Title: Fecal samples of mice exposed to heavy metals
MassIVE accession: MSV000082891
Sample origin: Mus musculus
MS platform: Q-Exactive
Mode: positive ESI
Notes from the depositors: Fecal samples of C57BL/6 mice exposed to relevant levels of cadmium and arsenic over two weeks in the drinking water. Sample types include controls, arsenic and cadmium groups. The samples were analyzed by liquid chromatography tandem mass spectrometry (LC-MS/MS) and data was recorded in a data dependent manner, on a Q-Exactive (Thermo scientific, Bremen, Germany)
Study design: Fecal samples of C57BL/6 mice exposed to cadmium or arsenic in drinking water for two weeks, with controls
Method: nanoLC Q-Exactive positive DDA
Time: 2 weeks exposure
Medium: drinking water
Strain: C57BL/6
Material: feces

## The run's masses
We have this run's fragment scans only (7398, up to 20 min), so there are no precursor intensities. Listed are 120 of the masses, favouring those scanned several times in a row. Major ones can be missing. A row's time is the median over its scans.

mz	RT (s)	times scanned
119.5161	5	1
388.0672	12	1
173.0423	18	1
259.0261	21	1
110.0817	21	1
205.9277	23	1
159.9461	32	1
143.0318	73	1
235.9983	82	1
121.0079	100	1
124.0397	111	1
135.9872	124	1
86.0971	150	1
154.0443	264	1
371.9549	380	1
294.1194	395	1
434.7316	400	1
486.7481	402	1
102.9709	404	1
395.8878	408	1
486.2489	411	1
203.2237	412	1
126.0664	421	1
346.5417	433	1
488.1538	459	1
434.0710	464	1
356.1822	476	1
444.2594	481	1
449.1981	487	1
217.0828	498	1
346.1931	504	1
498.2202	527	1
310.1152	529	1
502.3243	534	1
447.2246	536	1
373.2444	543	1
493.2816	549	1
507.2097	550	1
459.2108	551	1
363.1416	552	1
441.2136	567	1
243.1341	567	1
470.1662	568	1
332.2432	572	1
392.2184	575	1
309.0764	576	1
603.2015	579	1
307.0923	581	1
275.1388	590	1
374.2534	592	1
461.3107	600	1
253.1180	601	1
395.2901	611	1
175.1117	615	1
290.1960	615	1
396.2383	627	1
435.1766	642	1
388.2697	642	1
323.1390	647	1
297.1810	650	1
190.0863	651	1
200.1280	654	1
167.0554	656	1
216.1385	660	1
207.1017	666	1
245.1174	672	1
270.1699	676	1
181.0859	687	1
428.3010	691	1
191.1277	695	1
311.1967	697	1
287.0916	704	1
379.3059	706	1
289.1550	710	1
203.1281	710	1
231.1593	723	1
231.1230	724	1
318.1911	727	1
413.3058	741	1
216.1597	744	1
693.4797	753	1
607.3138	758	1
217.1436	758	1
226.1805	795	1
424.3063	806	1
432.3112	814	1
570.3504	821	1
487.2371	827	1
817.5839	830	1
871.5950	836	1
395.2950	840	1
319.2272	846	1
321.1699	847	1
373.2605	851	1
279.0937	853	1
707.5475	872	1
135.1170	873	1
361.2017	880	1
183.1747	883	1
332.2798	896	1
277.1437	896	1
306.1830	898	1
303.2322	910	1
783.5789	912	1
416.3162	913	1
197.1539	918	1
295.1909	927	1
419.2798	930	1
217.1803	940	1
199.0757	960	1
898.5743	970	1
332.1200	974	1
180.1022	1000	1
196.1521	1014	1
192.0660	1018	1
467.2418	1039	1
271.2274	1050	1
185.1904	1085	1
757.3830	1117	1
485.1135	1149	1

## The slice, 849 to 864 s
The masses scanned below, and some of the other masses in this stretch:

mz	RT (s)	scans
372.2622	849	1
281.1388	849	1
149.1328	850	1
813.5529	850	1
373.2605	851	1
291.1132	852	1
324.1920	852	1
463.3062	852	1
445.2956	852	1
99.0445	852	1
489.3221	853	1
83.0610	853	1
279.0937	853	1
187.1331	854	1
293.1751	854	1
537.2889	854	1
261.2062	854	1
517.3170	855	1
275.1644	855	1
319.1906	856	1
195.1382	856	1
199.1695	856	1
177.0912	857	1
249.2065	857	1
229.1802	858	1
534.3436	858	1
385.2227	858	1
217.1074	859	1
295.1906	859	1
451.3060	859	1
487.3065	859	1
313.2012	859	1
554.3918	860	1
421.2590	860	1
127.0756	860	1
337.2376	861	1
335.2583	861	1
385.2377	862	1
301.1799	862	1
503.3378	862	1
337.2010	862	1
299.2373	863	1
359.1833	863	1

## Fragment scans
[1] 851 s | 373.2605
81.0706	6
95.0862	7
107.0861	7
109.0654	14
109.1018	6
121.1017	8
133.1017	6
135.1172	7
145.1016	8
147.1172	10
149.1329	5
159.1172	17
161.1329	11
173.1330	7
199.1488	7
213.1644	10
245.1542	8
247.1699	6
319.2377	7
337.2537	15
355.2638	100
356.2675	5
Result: Best ion formula, uncertain: C20H37O6+. This scan alone may not settle the call. Much of the strong signal is not assigned to this ion.

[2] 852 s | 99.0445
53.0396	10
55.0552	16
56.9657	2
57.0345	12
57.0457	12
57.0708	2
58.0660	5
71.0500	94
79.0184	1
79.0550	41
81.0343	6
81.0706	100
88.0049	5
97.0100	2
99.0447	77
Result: Likely formula C5H6O2 ([M+H]+, ion C5H7O2+).

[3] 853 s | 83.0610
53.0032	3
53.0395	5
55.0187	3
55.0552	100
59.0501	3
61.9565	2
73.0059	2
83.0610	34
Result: Likely formula C4H6N2 ([M+H]+, ion C4H7N2+).

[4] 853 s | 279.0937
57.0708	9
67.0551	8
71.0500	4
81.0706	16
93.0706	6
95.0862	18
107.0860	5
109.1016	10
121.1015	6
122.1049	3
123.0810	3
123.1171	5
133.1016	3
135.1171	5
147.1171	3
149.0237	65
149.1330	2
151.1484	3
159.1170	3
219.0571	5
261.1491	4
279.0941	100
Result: Best ion formula, uncertain: C18H16OP+.

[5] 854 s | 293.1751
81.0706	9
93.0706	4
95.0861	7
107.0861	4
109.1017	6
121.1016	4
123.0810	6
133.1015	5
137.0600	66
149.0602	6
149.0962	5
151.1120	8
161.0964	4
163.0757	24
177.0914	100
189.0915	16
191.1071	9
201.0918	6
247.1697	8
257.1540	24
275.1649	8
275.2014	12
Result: Likely formula C17H24O4 ([M+H]+, ion C17H25O4+).
Ranked candidates for C17H24O4 [M+H]+: Cc1cc(O)cc2c1OC(C)(CCCC(C)C(=O)O)CC2: 0.22; Cc1cc(O)cc2c1OC(C)(CCC=C(CO)CO)CC2: 0.09; other: 0.69
Annotated peaks: 81.0706: C6H9+; 93.0706: C7H9+; 95.0861: C7H11+; 107.0861: C8H11+; 109.1017: C8H13+; 121.1016: C9H13+; 123.0810: C8H11O+; 133.1015: C10H13+; 137.0600: C8H9O2+; 149.0602: C9H9O2+; 149.0962: C10H13O+; 151.1120: C10H15O+; 161.0964: C11H13O+; 163.0757: C10H11O2+; 177.0914: C11H13O2+; 189.0915: C12H13O2+; 191.1071: C12H15O2+; 247.1697: C16H23O2+; 257.1540: C17H21O2+; 275.1649: C17H23O3+

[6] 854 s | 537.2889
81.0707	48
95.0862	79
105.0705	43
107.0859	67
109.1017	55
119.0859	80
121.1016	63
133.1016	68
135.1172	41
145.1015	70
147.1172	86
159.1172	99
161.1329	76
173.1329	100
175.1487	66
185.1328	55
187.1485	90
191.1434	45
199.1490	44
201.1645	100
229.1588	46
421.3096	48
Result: Fragments with one fitting formula: 173.1329 C13H17+, 161.1329 C12H17+, 159.1172 C12H15+, 147.1172 C11H15+, 145.1015 C11H13+, 135.1172 C10H15+, 133.1016 C10H13+, 121.1016 C9H13+, 119.0859 C9H11+, 109.1017 C8H13+, 107.0859 C8H11+, 105.0705 C8H9+, 95.0862 C7H11+, 81.0707 C6H9+. Tentative formulas, best first: C25H45O12+, score 0.34. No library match.

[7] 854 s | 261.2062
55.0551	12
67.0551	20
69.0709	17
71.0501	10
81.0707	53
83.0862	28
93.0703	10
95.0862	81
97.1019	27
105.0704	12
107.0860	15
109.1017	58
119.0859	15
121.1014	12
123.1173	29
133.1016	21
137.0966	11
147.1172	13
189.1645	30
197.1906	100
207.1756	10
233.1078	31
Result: Likely formula C14H28O4 ([M+H]+, ion C14H29O4+).
Ranked candidates for C14H28O4 [M+H]+: 2,14-dihydroxytetradecanoic acid, O=C(O)C(O)CCCCCCCCCCCCO: 0.43; other: 0.57
Annotated peaks: 55.0551: C4H7+; 67.0551: C5H7+; 69.0709: C5H9+; 71.0501: C4H7O+; 81.0707: C6H9+; 83.0862: C6H11+; 93.0703: C7H9+; 95.0862: C7H11+; 97.1019: C7H13+; 105.0704: C8H9+; 107.0860: C8H11+; 109.1017: C8H13+; 119.0859: C9H11+; 121.1014: C9H13+; 123.1173: C9H15+; 133.1016: C10H13+; 137.0966: C9H13O+; 147.1172: C11H15+; 189.1645: C14H21+; 197.1906: C13H25O+; 207.1756: C14H23O+

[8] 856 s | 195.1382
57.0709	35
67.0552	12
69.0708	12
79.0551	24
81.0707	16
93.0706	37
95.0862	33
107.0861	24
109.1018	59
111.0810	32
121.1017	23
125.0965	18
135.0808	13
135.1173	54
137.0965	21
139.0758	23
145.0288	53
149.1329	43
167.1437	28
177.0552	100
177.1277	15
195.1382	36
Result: Composition C12H19O2+; not identified further.
Annotated peaks: 57.0709: C4H9+; 67.0552: C5H7+; 69.0708: C5H9+; 79.0551: C6H7+; 81.0707: C6H9+; 93.0706: C7H9+; 95.0862: C7H11+; 107.0861: C8H11+; 109.1018: C8H13+; 111.0810: C7H11O+; 121.1017: C9H13+; 125.0965: C8H13O+; 135.0808: C9H11O+; 135.1173: C10H15+; 137.0965: C9H13O+; 139.0758: C8H11O2+; 149.1329: C11H17+; 167.1437: C11H19O+; 177.1277: C12H17O+; 195.1382: C12H19O2+ (precursor)

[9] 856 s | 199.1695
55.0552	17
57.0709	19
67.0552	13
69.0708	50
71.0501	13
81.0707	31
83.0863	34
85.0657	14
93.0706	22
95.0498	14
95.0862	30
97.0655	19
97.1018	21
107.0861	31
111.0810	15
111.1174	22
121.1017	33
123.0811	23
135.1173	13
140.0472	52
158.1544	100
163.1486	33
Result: Likely formula C12H22O2 ([M+H]+, ion C12H23O2+).
Annotated peaks: 55.0552: C4H7+; 57.0709: C4H9+; 67.0552: C5H7+; 69.0708: C5H9+; 71.0501: C4H7O+; 81.0707: C6H9+; 83.0863: C6H11+; 85.0657: C5H9O+; 93.0706: C7H9+; 95.0498: C6H7O+; 95.0862: C7H11+; 97.0655: C6H9O+; 97.1018: C7H13+; 107.0861: C8H11+; 111.0810: C7H11O+; 111.1174: C8H15+; 121.1017: C9H13+; 135.1173: C10H15+; 163.1486: C12H19+

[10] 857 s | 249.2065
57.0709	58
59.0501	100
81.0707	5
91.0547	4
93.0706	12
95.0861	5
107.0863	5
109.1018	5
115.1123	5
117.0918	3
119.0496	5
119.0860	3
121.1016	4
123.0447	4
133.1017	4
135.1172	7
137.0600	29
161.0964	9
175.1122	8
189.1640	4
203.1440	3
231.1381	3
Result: Likely formula C13H28O4 ([M+H]+, ion C13H29O4+). Likely class: Organooxygen compounds.
Annotated peaks: 57.0709: C4H9+; 59.0501: C3H7O+; 81.0707: C6H9+; 91.0547: C7H7+; 93.0706: C7H9+; 95.0861: C7H11+; 107.0863: C8H11+; 109.1018: C8H13+; 115.1123: C7H15O+; 121.1016: C9H13+; 133.1017: C10H13+; 135.1172: C10H15+

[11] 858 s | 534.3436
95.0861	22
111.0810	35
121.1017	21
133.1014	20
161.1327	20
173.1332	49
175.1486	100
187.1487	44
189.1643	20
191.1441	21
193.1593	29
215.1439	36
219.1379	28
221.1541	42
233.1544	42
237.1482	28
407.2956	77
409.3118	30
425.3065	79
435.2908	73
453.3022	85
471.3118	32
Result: Likely formula C30H44O7 ([M+NH4]+, ion C30H48NO7+).
Annotated peaks: 95.0861: C7H11+; 111.0810: C7H11O+; 121.1017: C9H13+; 133.1014: C10H13+; 161.1327: C12H17+; 173.1332: C13H17+; 175.1486: C13H19+; 187.1487: C14H19+; 189.1643: C14H21+; 191.1441: C13H19O+; 193.1593: C13H21O+; 215.1439: C15H19O+; 219.1379: C14H19O2+; 221.1541: C14H21O2+; 233.1544: C15H21O2+; 407.2956: C28H39O2+; 409.3118: C28H41O2+; 425.3065: C28H41O3+; 435.2908: C29H39O3+; 453.3022: C29H41O4+; 471.3118: C29H43O5+

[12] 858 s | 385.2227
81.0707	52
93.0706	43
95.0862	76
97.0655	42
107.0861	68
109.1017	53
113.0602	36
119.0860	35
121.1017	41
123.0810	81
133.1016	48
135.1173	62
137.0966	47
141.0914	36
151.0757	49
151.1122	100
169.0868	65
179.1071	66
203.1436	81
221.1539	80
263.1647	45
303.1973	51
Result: Likely formula C20H32O7 ([M+H]+, ion C20H33O7+).
Annotated peaks: 81.0707: C6H9+; 93.0706: C7H9+; 95.0862: C7H11+; 97.0655: C6H9O+; 107.0861: C8H11+; 109.1017: C8H13+; 113.0602: C6H9O2+; 119.0860: C9H11+; 121.1017: C9H13+; 123.0810: C8H11O+; 133.1016: C10H13+; 135.1173: C10H15+; 137.0966: C9H13O+; 141.0914: C8H13O2+; 151.0757: C9H11O2+; 151.1122: C10H15O+; 169.0868: C9H13O3+; 179.1071: C11H15O2+; 203.1436: C14H19O+; 221.1539: C14H21O2+; 263.1647: C16H23O3+; 303.1973: C19H27O3+

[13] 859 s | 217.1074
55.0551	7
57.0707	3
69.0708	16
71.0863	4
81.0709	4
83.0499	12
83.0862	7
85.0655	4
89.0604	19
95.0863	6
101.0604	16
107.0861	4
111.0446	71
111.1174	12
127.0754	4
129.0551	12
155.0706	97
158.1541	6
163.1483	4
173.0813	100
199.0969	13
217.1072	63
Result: Tentatively Lactone G (AA-DEG), O=C1CCCCC(=O)OCCOCCO1 (C10H16O5, [M+H]+).
Ranked candidates for C10H16O5 [M+H]+: Lactone G (AA-DEG), O=C1CCCCC(=O)OCCOCCO1: 0.60; other: 0.40
Annotated peaks: 55.0551: C4H7+; 69.0708: C5H9+; 81.0709: C6H9+; 83.0499: C5H7O+; 83.0862: C6H11+; 85.0655: C5H9O+; 89.0604: C4H9O2+; 95.0863: C7H11+; 101.0604: C5H9O2+; 111.0446: C6H7O2+; 111.1174: C8H15+; 129.0551: C6H9O3+; 155.0706: C8H11O3+; 173.0813: C8H13O4+; 199.0969: C10H15O4+; 217.1072: C10H17O5+ (precursor)

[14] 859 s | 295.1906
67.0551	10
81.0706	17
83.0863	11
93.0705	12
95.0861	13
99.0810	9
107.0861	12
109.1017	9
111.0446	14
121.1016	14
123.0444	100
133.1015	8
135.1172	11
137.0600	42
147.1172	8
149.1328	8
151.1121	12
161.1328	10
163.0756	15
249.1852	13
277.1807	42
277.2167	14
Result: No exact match. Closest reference: FA 18:2;O3 ([M+H-2H2O]+ 293.2111), shifted by +1.9793 (+O -CH2). 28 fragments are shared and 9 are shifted. Ion formula C17H27O4+. The link is tentative.
Annotated peaks: 67.0551: C5H7+; 81.0706: C6H9+; 83.0863: C6H11+; 93.0705: C7H9+; 95.0861: C7H11+; 99.0810: C6H11O+; 107.0861: C8H11+; 109.1017: C8H13+; 111.0446: C6H7O2+; 121.1016: C9H13+; 123.0444: C7H7O2+; 133.1015: C10H13+; 135.1172: C10H15+; 137.0600: C8H9O2+; 147.1172: C11H15+; 149.1328: C11H17+; 151.1121: C10H15O+; 161.1328: C12H17+; 249.1852: C16H25O2+; 277.1807: C17H25O3+

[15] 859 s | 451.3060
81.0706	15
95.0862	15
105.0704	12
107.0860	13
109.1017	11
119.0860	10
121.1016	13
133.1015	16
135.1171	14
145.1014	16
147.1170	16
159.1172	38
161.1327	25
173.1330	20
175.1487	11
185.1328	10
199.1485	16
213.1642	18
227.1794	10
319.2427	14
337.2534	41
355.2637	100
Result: Likely formula C26H42O6 ([M+H]+, ion C26H43O6+). Likely class: Steroids and steroid derivatives.
Annotated peaks: 81.0706: C6H9+; 95.0862: C7H11+; 105.0704: C8H9+; 107.0860: C8H11+; 109.1017: C8H13+; 119.0860: C9H11+; 121.1016: C9H13+; 133.1015: C10H13+; 135.1171: C10H15+; 145.1014: C11H13+; 147.1170: C11H15+; 159.1172: C12H15+; 161.1327: C12H17+; 173.1330: C13H17+; 175.1487: C13H19+; 185.1328: C14H17+; 199.1485: C15H19+; 213.1642: C16H21+; 227.1794: C17H23+; 319.2427: C24H31+; 337.2534: C24H33O+; 355.2637: C24H35O2+

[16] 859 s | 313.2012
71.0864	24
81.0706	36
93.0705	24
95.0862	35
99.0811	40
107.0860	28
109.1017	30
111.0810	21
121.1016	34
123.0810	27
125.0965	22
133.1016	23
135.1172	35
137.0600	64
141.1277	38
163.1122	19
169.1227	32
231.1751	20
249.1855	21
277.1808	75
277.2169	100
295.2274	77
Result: Likely formula C17H28O5 ([M+H]+, ion C17H29O5+).
Annotated peaks: 71.0864: C5H11+; 81.0706: C6H9+; 93.0705: C7H9+; 95.0862: C7H11+; 99.0811: C6H11O+; 107.0860: C8H11+; 109.1017: C8H13+; 111.0810: C7H11O+; 121.1016: C9H13+; 123.0810: C8H11O+; 125.0965: C8H13O+; 133.1016: C10H13+; 135.1172: C10H15+; 137.0600: C8H9O2+; 141.1277: C9H17O+; 163.1122: C11H15O+; 169.1227: C10H17O2+; 231.1751: C16H23O+; 249.1855: C16H25O2+; 277.1808: C17H25O3+

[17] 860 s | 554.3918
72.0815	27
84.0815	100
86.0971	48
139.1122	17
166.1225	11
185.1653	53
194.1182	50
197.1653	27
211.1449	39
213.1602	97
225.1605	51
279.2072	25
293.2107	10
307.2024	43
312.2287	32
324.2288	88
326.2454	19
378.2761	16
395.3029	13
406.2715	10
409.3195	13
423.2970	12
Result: Likely formula C28H51N5O6 ([M+H]+, ion C28H52N5O6+).
Annotated peaks: 72.0815: C4H10N+; 84.0815: C5H10N+; 86.0971: C5H12N+; 139.1122: C9H15O+; 166.1225: C10H16NO+; 185.1653: C10H21N2O+; 194.1182: C11H16NO2+; 197.1653: C11H21N2O+; 211.1449: C11H19N2O2+; 213.1602: C11H21N2O2+; 225.1605: C12H21N2O2+; 279.2072: C16H27N2O2+; 293.2107: C16H27N3O2+•; 307.2024: C17H27N2O3+; 312.2287: C16H30N3O3+; 324.2288: C17H30N3O3+; 326.2454: C17H32N3O3+; 378.2761: C21H36N3O3+; 395.3029: C21H39N4O3+; 406.2715: C22H36N3O4+; 409.3195: C22H41N4O3+; 423.2970: C22H39N4O4+

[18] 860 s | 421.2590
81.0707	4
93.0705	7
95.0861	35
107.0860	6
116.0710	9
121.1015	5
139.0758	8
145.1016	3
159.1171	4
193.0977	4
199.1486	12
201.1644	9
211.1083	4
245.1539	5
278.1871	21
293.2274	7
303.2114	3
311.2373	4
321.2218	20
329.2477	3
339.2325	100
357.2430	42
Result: Likely formula C24H36O6 ([M+H]+, ion C24H37O6+). Likely class: Steroids and steroid derivatives.
Annotated peaks: 93.0705: C7H9+; 95.0861: C7H11+; 107.0860: C8H11+; 121.1015: C9H13+; 139.0758: C8H11O2+; 159.1171: C12H15+; 199.1486: C15H19+; 201.1644: C15H21+; 245.1539: C16H21O2+; 293.2274: C22H29+; 311.2373: C22H31O+; 321.2218: C23H29O+; 339.2325: C23H31O2+; 357.2430: C23H33O3+

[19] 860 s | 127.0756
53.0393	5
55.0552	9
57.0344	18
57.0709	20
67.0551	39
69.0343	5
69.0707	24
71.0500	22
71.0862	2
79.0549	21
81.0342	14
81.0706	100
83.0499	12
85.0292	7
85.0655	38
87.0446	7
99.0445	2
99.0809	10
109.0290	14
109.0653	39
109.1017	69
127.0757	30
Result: Likely formula C7H10O2 ([M+H]+, ion C7H11O2+).
Annotated peaks: 53.0393: C4H5+; 55.0552: C4H7+; 57.0344: C3H5O+; 57.0709: C4H9+; 67.0551: C5H7+; 69.0343: C4H5O+; 69.0707: C5H9+; 71.0500: C4H7O+; 79.0549: C6H7+; 81.0342: C5H5O+; 81.0706: C6H9+; 83.0499: C5H7O+; 85.0292: C4H5O2+; 85.0655: C5H9O+; 87.0446: C4H7O2+; 99.0809: C6H11O+; 109.0653: C7H9O+; 127.0757: C7H11O2+ (precursor)

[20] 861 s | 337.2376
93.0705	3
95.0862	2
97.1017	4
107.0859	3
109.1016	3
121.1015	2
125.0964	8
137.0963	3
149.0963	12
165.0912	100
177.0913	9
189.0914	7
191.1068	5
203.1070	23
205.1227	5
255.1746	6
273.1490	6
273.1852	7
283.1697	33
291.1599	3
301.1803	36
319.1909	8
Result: Likely formula C20H32O4 ([M+H]+, ion C20H33O4+).
Annotated peaks: 97.1017: C7H13+; 125.0964: C8H13O+; 149.0963: C10H13O+; 165.0912: C10H13O2+; 177.0913: C11H13O2+; 191.1068: C12H15O2+; 205.1227: C13H17O2+; 255.1746: C18H23O+; 273.1852: C18H25O2+

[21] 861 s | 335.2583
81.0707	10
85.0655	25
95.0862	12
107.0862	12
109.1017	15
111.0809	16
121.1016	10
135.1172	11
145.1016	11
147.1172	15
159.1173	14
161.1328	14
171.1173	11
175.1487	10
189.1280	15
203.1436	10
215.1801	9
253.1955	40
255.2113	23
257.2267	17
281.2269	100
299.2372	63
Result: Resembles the [M+H-H2O]+ spectrum of aphidicolin (CC1(CO)C(O)CCC2(C)C1CCC1CC3CC12CCC3(O)CO, m/z 321.2424); the precursor differs by +CH2. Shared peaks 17, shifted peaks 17. That gives C21H35O3+. Treat the relationship as a lead only.
Annotated peaks: 81.0707: C6H9+; 95.0862: C7H11+; 107.0862: C8H11+; 109.1017: C8H13+; 121.1016: C9H13+; 135.1172: C10H15+; 145.1016: C11H13+; 147.1172: C11H15+; 159.1173: C12H15+; 161.1328: C12H17+; 171.1173: C13H15+; 175.1487: C13H19+; 189.1280: C13H17O+; 203.1436: C14H19O+; 215.1801: C16H23+; 253.1955: C19H25+; 255.2113: C19H27+; 257.2267: C19H29+; 281.2269: C21H29+; 299.2372: C21H31O+

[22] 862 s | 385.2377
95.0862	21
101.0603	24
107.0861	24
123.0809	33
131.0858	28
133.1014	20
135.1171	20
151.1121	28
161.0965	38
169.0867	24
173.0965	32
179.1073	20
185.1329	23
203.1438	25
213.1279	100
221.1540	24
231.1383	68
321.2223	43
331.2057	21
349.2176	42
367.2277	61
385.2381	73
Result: Composition C24H33O4+; not identified further. Likely class: Steroids and steroid derivatives.
Annotated peaks: 95.0862: C7H11+; 101.0603: C5H9O2+; 107.0861: C8H11+; 123.0809: C8H11O+; 131.0858: C10H11+; 133.1014: C10H13+; 135.1171: C10H15+; 151.1121: C10H15O+; 161.0965: C11H13O+; 169.0867: C9H13O3+; 173.0965: C12H13O+; 179.1073: C11H15O2+; 185.1329: C14H17+; 203.1438: C14H19O+; 213.1279: C15H17O+; 221.1540: C14H21O2+; 231.1383: C15H19O2+; 321.2223: C23H29O+; 331.2057: C24H27O+; 349.2176: C24H29O2+; 367.2277: C24H31O3+; 385.2381: C24H33O4+ (precursor)

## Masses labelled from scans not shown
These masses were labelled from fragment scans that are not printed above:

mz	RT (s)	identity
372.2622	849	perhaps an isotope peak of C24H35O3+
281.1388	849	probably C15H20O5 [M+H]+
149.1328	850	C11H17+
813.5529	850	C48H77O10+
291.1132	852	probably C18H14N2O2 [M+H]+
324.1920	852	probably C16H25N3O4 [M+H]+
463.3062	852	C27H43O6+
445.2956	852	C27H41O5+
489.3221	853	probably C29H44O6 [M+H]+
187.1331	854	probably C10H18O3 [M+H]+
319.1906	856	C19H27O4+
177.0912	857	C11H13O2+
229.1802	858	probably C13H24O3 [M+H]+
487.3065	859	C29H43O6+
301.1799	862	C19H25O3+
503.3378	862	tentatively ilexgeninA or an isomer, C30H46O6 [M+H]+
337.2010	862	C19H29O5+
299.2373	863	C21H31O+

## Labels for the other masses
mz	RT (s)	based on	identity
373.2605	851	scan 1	tentatively C20H37O6+ (the spectrum may be mixed)
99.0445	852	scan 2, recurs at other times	probably C5H6O2 [M+H]+ (perhaps background, or a peak's tail)
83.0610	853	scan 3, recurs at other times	probably C4H6N2 [M+H]+ (perhaps background, or a peak's tail)
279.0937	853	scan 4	tentatively C18H16OP+
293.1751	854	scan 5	probably C17H24O4 [M+H]+
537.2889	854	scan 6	unknown
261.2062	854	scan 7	probably C14H28O4 [M+H]+
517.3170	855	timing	probably [M+H]+ of the molecule that gives 534.3436 (C30H44O7)
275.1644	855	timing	probably [M+H-H2O]+ of the molecule that gives 293.1751 (C17H24O4)
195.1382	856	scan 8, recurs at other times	C12H19O2+ (perhaps background, or a peak's tail)
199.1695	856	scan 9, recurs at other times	probably C12H22O2 [M+H]+ (perhaps background, or a peak's tail)
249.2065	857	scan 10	probably C13H28O4 [M+H]+
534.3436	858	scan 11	probably C30H44O7 [M+NH4]+
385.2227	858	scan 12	probably C20H32O7 [M+H]+
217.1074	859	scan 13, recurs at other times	tentatively Lactone G (AA-DEG), C10H16O5 [M+H]+, usually a lab contaminant (perhaps background, or a peak's tail)
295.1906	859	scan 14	C17H27O4+
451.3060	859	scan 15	probably C26H42O6 [M+H]+
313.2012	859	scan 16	probably C17H28O5 [M+H]+
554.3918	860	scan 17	probably C28H51N5O6 [M+H]+
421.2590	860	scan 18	probably C24H36O6 [M+H]+
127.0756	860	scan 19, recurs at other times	probably C7H10O2 [M+H]+ (perhaps background, or a peak's tail)
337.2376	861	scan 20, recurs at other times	probably C20H32O4 [M+H]+ (perhaps background, or a peak's tail)
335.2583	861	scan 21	C21H35O3+
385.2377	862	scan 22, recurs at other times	C24H33O4+ (perhaps background, or a peak's tail)
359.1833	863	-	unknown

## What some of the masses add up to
- At 854 s, 2 masses probably come from one molecule, C17H24O4: 293.1751 [M+H]+ and 275.1644 [M+H-H2O]+.
- At 858 s, 2 masses probably come from one molecule, C30H44O7: 534.3436 [M+NH4]+ and 517.3170 [M+H]+.